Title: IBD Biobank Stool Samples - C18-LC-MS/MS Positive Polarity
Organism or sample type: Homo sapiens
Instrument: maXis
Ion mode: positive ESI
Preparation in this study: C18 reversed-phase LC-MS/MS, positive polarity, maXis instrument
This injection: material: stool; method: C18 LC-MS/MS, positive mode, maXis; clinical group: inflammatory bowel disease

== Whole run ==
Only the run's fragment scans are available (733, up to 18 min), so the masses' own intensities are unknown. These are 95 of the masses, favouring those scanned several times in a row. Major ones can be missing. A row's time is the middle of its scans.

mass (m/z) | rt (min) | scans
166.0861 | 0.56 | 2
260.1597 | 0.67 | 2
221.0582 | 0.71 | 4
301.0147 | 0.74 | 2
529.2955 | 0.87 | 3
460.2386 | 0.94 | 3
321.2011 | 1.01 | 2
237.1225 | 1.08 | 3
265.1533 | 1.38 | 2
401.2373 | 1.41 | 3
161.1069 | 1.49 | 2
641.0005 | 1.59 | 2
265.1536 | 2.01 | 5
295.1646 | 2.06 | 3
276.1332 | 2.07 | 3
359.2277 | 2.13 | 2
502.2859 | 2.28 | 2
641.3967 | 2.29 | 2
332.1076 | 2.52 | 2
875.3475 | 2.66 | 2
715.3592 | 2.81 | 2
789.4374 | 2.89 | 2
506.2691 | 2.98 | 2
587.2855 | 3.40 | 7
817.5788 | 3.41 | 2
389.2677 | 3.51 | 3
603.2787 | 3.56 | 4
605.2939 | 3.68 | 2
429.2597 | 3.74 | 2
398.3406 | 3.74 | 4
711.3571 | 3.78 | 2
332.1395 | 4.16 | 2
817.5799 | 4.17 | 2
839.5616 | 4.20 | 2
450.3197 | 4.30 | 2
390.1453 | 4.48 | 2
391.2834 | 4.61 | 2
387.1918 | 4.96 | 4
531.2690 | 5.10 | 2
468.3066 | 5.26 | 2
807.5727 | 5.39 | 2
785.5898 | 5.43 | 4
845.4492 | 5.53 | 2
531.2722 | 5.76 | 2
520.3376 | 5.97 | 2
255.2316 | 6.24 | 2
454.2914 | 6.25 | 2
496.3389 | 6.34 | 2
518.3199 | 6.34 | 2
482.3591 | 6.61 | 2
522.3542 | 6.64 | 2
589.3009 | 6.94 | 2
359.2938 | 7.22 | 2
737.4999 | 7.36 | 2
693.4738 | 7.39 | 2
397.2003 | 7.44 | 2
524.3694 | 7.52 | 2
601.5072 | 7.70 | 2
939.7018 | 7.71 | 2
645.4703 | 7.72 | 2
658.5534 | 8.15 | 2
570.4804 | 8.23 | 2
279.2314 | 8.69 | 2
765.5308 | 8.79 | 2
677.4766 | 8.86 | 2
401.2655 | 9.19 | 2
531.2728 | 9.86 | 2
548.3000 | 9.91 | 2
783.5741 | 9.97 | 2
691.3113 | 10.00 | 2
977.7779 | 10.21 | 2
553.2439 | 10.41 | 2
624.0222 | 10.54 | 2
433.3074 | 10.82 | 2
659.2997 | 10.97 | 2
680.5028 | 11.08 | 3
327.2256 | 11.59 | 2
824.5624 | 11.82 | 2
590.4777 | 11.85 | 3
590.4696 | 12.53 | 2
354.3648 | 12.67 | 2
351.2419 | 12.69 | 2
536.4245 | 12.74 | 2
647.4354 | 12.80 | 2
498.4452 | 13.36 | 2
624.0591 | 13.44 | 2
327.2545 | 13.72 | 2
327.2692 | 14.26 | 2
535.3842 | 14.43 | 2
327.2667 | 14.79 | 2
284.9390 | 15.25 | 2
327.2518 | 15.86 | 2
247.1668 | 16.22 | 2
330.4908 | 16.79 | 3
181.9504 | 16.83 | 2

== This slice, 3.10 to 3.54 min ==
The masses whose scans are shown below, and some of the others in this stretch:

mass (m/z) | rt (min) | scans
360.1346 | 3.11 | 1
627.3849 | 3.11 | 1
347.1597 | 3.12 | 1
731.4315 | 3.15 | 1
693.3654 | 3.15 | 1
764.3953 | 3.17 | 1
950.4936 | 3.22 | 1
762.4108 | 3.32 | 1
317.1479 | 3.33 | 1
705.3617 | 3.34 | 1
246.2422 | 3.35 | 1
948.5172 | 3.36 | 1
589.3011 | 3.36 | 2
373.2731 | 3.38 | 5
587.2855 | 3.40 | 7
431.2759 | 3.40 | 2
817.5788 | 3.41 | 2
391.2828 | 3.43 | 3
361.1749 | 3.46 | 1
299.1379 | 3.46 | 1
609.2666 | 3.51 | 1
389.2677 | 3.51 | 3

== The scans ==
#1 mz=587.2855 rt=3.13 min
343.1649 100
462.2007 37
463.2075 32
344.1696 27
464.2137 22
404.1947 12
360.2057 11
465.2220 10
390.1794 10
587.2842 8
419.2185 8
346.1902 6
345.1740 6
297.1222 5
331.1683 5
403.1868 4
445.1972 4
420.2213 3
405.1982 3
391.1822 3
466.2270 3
Assigned ions: 464.2137 C26H30N3O5+, 463.2075 C28H31O6+, 462.2007 C26H28N3O5+, 404.1947 C24H26N3O3+, 360.2057 C23H26N3O+, 343.1649 C19H23N2O4+. C33H39N4O6+; most likely C33H38N4O6 as [M+H]+. No structure assigned.

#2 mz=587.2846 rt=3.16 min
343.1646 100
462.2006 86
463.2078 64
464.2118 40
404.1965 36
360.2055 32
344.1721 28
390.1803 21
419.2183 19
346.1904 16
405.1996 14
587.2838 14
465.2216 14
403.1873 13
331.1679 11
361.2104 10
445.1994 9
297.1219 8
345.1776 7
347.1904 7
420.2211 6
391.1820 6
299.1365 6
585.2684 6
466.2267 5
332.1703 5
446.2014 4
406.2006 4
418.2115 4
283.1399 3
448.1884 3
Assigned product ions: 462.2006 C26H28N3O5+, 343.1646 C19H23N2O4+. C33H39N4O6+; most likely C33H38N4O6 as [M+H]+. No structure assigned. Likely class: Tetrapyrroles and derivatives.

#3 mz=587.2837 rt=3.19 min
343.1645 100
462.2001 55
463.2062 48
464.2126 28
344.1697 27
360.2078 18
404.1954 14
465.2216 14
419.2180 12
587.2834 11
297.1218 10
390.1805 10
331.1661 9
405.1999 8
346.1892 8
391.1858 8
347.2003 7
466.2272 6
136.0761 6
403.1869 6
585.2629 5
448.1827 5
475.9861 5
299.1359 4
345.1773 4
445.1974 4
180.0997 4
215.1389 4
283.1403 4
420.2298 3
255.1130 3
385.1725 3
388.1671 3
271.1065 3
Assigned product ions: 462.2001 C26H28N3O5+, 343.1645 C19H23N2O4+. C33H39N4O6+; most likely C33H38N4O6 as [M+H]+. No structure assigned.

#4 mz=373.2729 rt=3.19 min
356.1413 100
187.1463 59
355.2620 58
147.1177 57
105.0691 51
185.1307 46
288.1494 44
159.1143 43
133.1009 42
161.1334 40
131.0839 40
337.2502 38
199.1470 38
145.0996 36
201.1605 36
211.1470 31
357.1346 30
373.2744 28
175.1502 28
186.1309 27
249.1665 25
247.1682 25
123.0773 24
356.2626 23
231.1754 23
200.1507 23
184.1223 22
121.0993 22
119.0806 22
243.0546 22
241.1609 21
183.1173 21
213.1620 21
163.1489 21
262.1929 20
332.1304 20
Neutral losses: H2O to 355.2620, 2 H2O to 337.2502. Assigned ions: 355.2620 C24H35O2+, 105.0691 C8H9+. Ion formula C24H37O3+; adduct and structure open.

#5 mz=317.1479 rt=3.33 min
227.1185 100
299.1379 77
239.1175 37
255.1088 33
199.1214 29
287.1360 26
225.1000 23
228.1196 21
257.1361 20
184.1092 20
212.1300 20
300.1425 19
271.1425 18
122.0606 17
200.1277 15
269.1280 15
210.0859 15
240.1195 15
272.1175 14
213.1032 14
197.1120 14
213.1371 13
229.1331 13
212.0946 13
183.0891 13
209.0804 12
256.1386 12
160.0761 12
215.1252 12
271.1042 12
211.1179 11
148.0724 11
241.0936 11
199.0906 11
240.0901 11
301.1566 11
Neutral losses: H2O to 299.1379, CH2O to 287.1360, CH2O2 to 271.1425. Tentative composition C17H21N2O4+. Another ion of the same compound would help confirm this.

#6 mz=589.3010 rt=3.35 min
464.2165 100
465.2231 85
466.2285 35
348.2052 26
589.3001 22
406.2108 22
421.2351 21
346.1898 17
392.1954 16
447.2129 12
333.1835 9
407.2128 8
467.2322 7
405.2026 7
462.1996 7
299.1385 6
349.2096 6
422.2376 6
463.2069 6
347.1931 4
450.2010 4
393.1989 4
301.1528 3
Peaks explained: 465.2231 C28H33O6+, 464.2165 C26H30N3O5+, 406.2108 C24H28N3O3+, 392.1954 C23H26N3O3+, 348.2052 C22H26N3O+, 346.1898 C22H24N3O+. C33H41N4O6+; most likely C33H40N4O6 as [M+H]+. No structure assigned. Likely class: Tetrapyrroles and derivatives.
Chance of each structure for C33H40N4O6 [M+H]+: CC=C1C(=CC2=NC(=Cc3[nH]c(CC4NC(=O)C(CC)=C4C)c(C)c3CCC(=O)O)C(CCC(=O)O)=C2C)NC(=O)C1C (in silico): 0.13 | not listed: 0.87

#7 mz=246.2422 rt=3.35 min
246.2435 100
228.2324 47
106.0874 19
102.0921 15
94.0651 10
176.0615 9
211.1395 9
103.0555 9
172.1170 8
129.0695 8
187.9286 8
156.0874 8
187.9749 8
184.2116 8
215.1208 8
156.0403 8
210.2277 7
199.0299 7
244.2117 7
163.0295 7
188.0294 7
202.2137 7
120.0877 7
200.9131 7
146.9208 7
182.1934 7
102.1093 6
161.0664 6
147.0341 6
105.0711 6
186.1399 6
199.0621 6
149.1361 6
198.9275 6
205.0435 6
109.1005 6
Neutral losses: H2O to 228.2324. Fragment formulas: 228.2324 C14H30NO+, 109.1005 C8H13+. Ion formula C14H32NO2+; adduct and structure open.

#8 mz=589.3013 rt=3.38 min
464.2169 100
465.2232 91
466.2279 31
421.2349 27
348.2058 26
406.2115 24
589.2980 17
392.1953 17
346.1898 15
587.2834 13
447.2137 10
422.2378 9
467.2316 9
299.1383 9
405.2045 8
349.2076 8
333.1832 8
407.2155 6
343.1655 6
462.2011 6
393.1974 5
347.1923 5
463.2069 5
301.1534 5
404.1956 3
Fragment formulas: 465.2232 C28H33O6+, 464.2169 C26H30N3O5+, 348.2058 C22H26N3O+. C33H41N4O6+; most likely C33H40N4O6 as [M+H]+. No structure assigned.
Chance of each structure for C33H40N4O6 [M+H]+: CC=C1C(=CC2=NC(=Cc3[nH]c(CC4NC(=O)C(CC)=C4C)c(C)c3CCC(=O)O)C(CCC(=O)O)=C2C)NC(=O)C1C (in silico): 0.13 | not listed: 0.87

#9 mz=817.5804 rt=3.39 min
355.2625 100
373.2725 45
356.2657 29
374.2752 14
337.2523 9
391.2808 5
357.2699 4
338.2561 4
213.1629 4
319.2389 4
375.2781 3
Assigned product ions: 391.2808 C24H39O4+, 373.2725 C24H37O3+, 355.2625 C24H35O2+, 337.2523 C24H33O+, 213.1629 C16H21+. Ion formula C48H81O10+; adduct and structure open.

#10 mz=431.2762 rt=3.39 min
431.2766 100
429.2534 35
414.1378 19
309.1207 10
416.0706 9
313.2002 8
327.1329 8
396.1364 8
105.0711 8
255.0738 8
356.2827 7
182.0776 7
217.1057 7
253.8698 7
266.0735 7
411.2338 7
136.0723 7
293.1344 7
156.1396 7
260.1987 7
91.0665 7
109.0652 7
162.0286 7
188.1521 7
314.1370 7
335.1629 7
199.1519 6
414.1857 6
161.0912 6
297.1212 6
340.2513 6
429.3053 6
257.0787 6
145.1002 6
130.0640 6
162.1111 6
By mass alone: 161.0912 C6H13N2O3+, 145.1002 C11H13+, 130.0640 C9H8N+, 109.0652 C7H9O+. No formula scored well. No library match.

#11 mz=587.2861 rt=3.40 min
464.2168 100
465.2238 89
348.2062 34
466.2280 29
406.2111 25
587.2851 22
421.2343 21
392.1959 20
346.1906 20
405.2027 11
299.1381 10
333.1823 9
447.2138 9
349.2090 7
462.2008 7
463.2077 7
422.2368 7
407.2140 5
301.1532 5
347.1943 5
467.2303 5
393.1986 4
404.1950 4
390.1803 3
C33H39N4O6+; most likely C33H38N4O6 as [M+H]+. No structure assigned.
Chance of each structure for C33H38N4O6 [M+H]+: C=CC1=C(C)C(Cc2[nH]c(C=c3[nH]c(=CC4=NC(=O)C(C)C4=CC)c(C)c3CCC(=O)O)c(CCC(=O)O)c2C)NC1=O: 0.22 | not listed: 0.78

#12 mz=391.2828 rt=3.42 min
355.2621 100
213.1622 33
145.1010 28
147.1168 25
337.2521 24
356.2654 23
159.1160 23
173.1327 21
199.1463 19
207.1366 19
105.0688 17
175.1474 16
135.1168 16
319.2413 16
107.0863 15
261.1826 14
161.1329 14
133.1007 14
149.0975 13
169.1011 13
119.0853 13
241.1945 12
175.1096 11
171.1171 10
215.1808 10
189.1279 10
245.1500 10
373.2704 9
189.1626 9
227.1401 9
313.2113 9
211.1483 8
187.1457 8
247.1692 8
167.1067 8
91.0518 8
Fragment formulas: 355.2621 C24H35O2+, 337.2521 C24H33O+, 213.1622 C16H21+, 159.1160 C12H15+, 147.1168 C11H15+, 145.1010 C11H13+. cholic acid, C24H40O5, [M+H-H2O]+, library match (level 2). SMILES CC(CCC(=O)O)C1CCC2C3C(O)CC4CC(O)CCC4(C)C3CC(O)C12C Regioisomers cannot be ruled out by MS2.

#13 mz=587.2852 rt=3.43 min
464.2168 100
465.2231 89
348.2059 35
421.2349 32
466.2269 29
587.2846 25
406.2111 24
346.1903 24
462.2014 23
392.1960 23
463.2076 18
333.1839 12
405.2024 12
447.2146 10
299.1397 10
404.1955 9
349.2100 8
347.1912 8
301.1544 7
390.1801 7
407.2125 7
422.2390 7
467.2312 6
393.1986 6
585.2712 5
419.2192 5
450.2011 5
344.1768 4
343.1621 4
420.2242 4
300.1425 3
Fragment formulas: 465.2231 C28H33O6+, 464.2168 C26H30N3O5+, 462.2014 C26H28N3O5+, 406.2111 C24H28N3O3+, 348.2059 C22H26N3O+, 346.1903 C22H24N3O+. C33H39N4O6+; most likely C33H38N4O6 as [M+H]+. No structure assigned.
Chance of each structure for C33H38N4O6 [M+H]+: C=CC1=C(C)C(Cc2[nH]c(C=c3[nH]c(=CC4=NC(=O)C(C)C4=CC)c(C)c3CCC(=O)O)c(CCC(=O)O)c2C)NC1=O: 0.22 | not listed: 0.78

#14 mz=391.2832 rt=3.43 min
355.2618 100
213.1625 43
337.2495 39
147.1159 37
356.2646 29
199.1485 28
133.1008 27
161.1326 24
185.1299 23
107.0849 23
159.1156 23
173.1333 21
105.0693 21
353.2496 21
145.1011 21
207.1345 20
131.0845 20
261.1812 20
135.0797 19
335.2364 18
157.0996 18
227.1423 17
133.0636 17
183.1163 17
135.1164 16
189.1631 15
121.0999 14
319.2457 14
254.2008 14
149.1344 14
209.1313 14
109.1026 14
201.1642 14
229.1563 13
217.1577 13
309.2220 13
Assigned product ions: 355.2618 C24H35O2+, 337.2495 C24H33O+, 213.1625 C16H21+, 147.1159 C11H15+. Ion formula C24H39O4+; adduct and structure open.

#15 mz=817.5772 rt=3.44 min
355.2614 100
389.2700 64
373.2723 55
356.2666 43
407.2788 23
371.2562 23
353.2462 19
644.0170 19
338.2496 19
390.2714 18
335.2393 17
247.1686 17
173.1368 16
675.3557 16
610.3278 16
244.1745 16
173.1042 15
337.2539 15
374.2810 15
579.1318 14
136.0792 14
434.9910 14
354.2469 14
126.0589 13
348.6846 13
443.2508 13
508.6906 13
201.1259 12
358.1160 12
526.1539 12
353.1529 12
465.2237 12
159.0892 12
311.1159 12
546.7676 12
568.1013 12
Elutes with scan 12, and the two masses fit one molecule, C24H40O5, as [M+H-H2O]+ there and [2M+H]+ here. The ion is then C48H81O10+.

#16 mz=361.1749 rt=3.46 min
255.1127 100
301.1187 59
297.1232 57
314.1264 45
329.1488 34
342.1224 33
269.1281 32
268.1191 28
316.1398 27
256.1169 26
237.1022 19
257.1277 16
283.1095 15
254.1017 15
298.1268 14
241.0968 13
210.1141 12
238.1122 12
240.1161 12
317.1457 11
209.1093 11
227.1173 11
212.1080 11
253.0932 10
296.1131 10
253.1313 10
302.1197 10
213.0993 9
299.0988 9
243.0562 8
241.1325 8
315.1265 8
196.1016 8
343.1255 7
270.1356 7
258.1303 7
Neutral losses: CH4O to 329.1488. Assigned ions: 301.1187 C16H17N2O4+, 297.1232 C17H17N2O3+, 255.1127 C15H15N2O2+. C19H25N2O5+; most likely C19H24N2O5 as [M+H]+. No structure assigned.

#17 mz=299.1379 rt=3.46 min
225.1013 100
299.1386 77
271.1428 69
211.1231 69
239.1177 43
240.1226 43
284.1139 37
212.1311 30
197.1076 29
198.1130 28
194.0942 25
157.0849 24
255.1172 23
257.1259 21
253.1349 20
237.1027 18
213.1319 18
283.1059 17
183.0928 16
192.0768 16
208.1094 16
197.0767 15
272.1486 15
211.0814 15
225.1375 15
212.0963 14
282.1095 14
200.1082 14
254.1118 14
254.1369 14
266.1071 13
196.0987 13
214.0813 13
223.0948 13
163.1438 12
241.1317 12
Ion formula C17H19N2O3+; adduct and structure open. May be an in-source fragment.

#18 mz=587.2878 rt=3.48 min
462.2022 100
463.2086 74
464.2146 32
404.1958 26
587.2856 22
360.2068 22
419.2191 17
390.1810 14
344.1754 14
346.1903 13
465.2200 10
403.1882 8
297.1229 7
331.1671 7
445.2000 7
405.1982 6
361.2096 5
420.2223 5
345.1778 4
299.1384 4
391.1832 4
C33H39N4O6+; most likely C33H38N4O6 as [M+H]+. No structure assigned. Likely class: Tetrapyrroles and derivatives.
Chance of each structure for C33H38N4O6 [M+H]+: C=CC1=C(C)C(=O)NC1=CC1=NC(=Cc2[nH]c(CC3NC(=O)C(CC)=C3C)c(C)c2CCC(=O)O)C(CCC(=O)O)=C1C (in silico): 0.12 | not listed: 0.88

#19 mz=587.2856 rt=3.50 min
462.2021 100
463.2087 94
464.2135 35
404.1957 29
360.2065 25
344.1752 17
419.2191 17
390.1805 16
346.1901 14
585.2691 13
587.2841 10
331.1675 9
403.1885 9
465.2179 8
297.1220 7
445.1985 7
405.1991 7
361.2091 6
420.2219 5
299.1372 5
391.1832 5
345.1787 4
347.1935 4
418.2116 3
Fragments: 463.2087 C28H31O6+, 404.1957 C24H26N3O3+, 360.2065 C23H26N3O+. C33H39N4O6+; most likely C33H38N4O6 as [M+H]+. No structure assigned.
Chance of each structure for C33H38N4O6 [M+H]+: C=CC1=C(C)C(=O)NC1=CC1=NC(=Cc2[nH]c(CC3NC(=O)C(CC)=C3C)c(C)c2CCC(=O)O)C(CCC(=O)O)=C1C (in silico): 0.12 | not listed: 0.88

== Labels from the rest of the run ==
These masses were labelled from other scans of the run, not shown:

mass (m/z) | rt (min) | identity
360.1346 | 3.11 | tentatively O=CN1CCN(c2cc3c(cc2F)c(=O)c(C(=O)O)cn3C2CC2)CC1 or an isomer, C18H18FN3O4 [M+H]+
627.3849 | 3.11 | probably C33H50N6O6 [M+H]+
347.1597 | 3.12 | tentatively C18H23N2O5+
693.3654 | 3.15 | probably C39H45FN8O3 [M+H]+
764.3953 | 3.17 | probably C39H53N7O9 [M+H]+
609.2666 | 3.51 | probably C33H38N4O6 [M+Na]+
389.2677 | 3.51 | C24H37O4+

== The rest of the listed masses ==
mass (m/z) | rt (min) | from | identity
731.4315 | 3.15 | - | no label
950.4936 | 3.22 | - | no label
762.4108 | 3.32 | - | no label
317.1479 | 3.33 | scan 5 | tentatively C17H21N2O4+
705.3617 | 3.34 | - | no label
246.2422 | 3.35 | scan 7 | probably C14H32NO2+
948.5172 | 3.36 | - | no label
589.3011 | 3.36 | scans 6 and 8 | probably C33H40N4O6 [M+H]+
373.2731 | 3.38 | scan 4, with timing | probably [M+H-2H2O]+ of the molecule that gives 391.2828 (putatively cholic acid)
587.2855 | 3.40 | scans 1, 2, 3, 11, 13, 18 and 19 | probably C33H38N4O6 [M+H]+
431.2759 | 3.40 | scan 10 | no label
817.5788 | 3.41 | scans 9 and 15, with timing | probably [2M+H]+ of the molecule that gives 391.2828 (putatively cholic acid)
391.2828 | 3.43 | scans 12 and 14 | putatively cholic acid, C24H40O5 [M+H-H2O]+
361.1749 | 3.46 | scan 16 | probably C19H24N2O5 [M+H]+
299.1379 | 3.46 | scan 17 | C17H19N2O3+

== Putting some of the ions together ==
- At 3.43 min, 3 masses probably come from one molecule, putatively cholic acid (C24H40O5): 391.2828 [M+H-H2O]+, 373.2731 [M+H-2H2O]+ and 817.5788 [2M+H]+.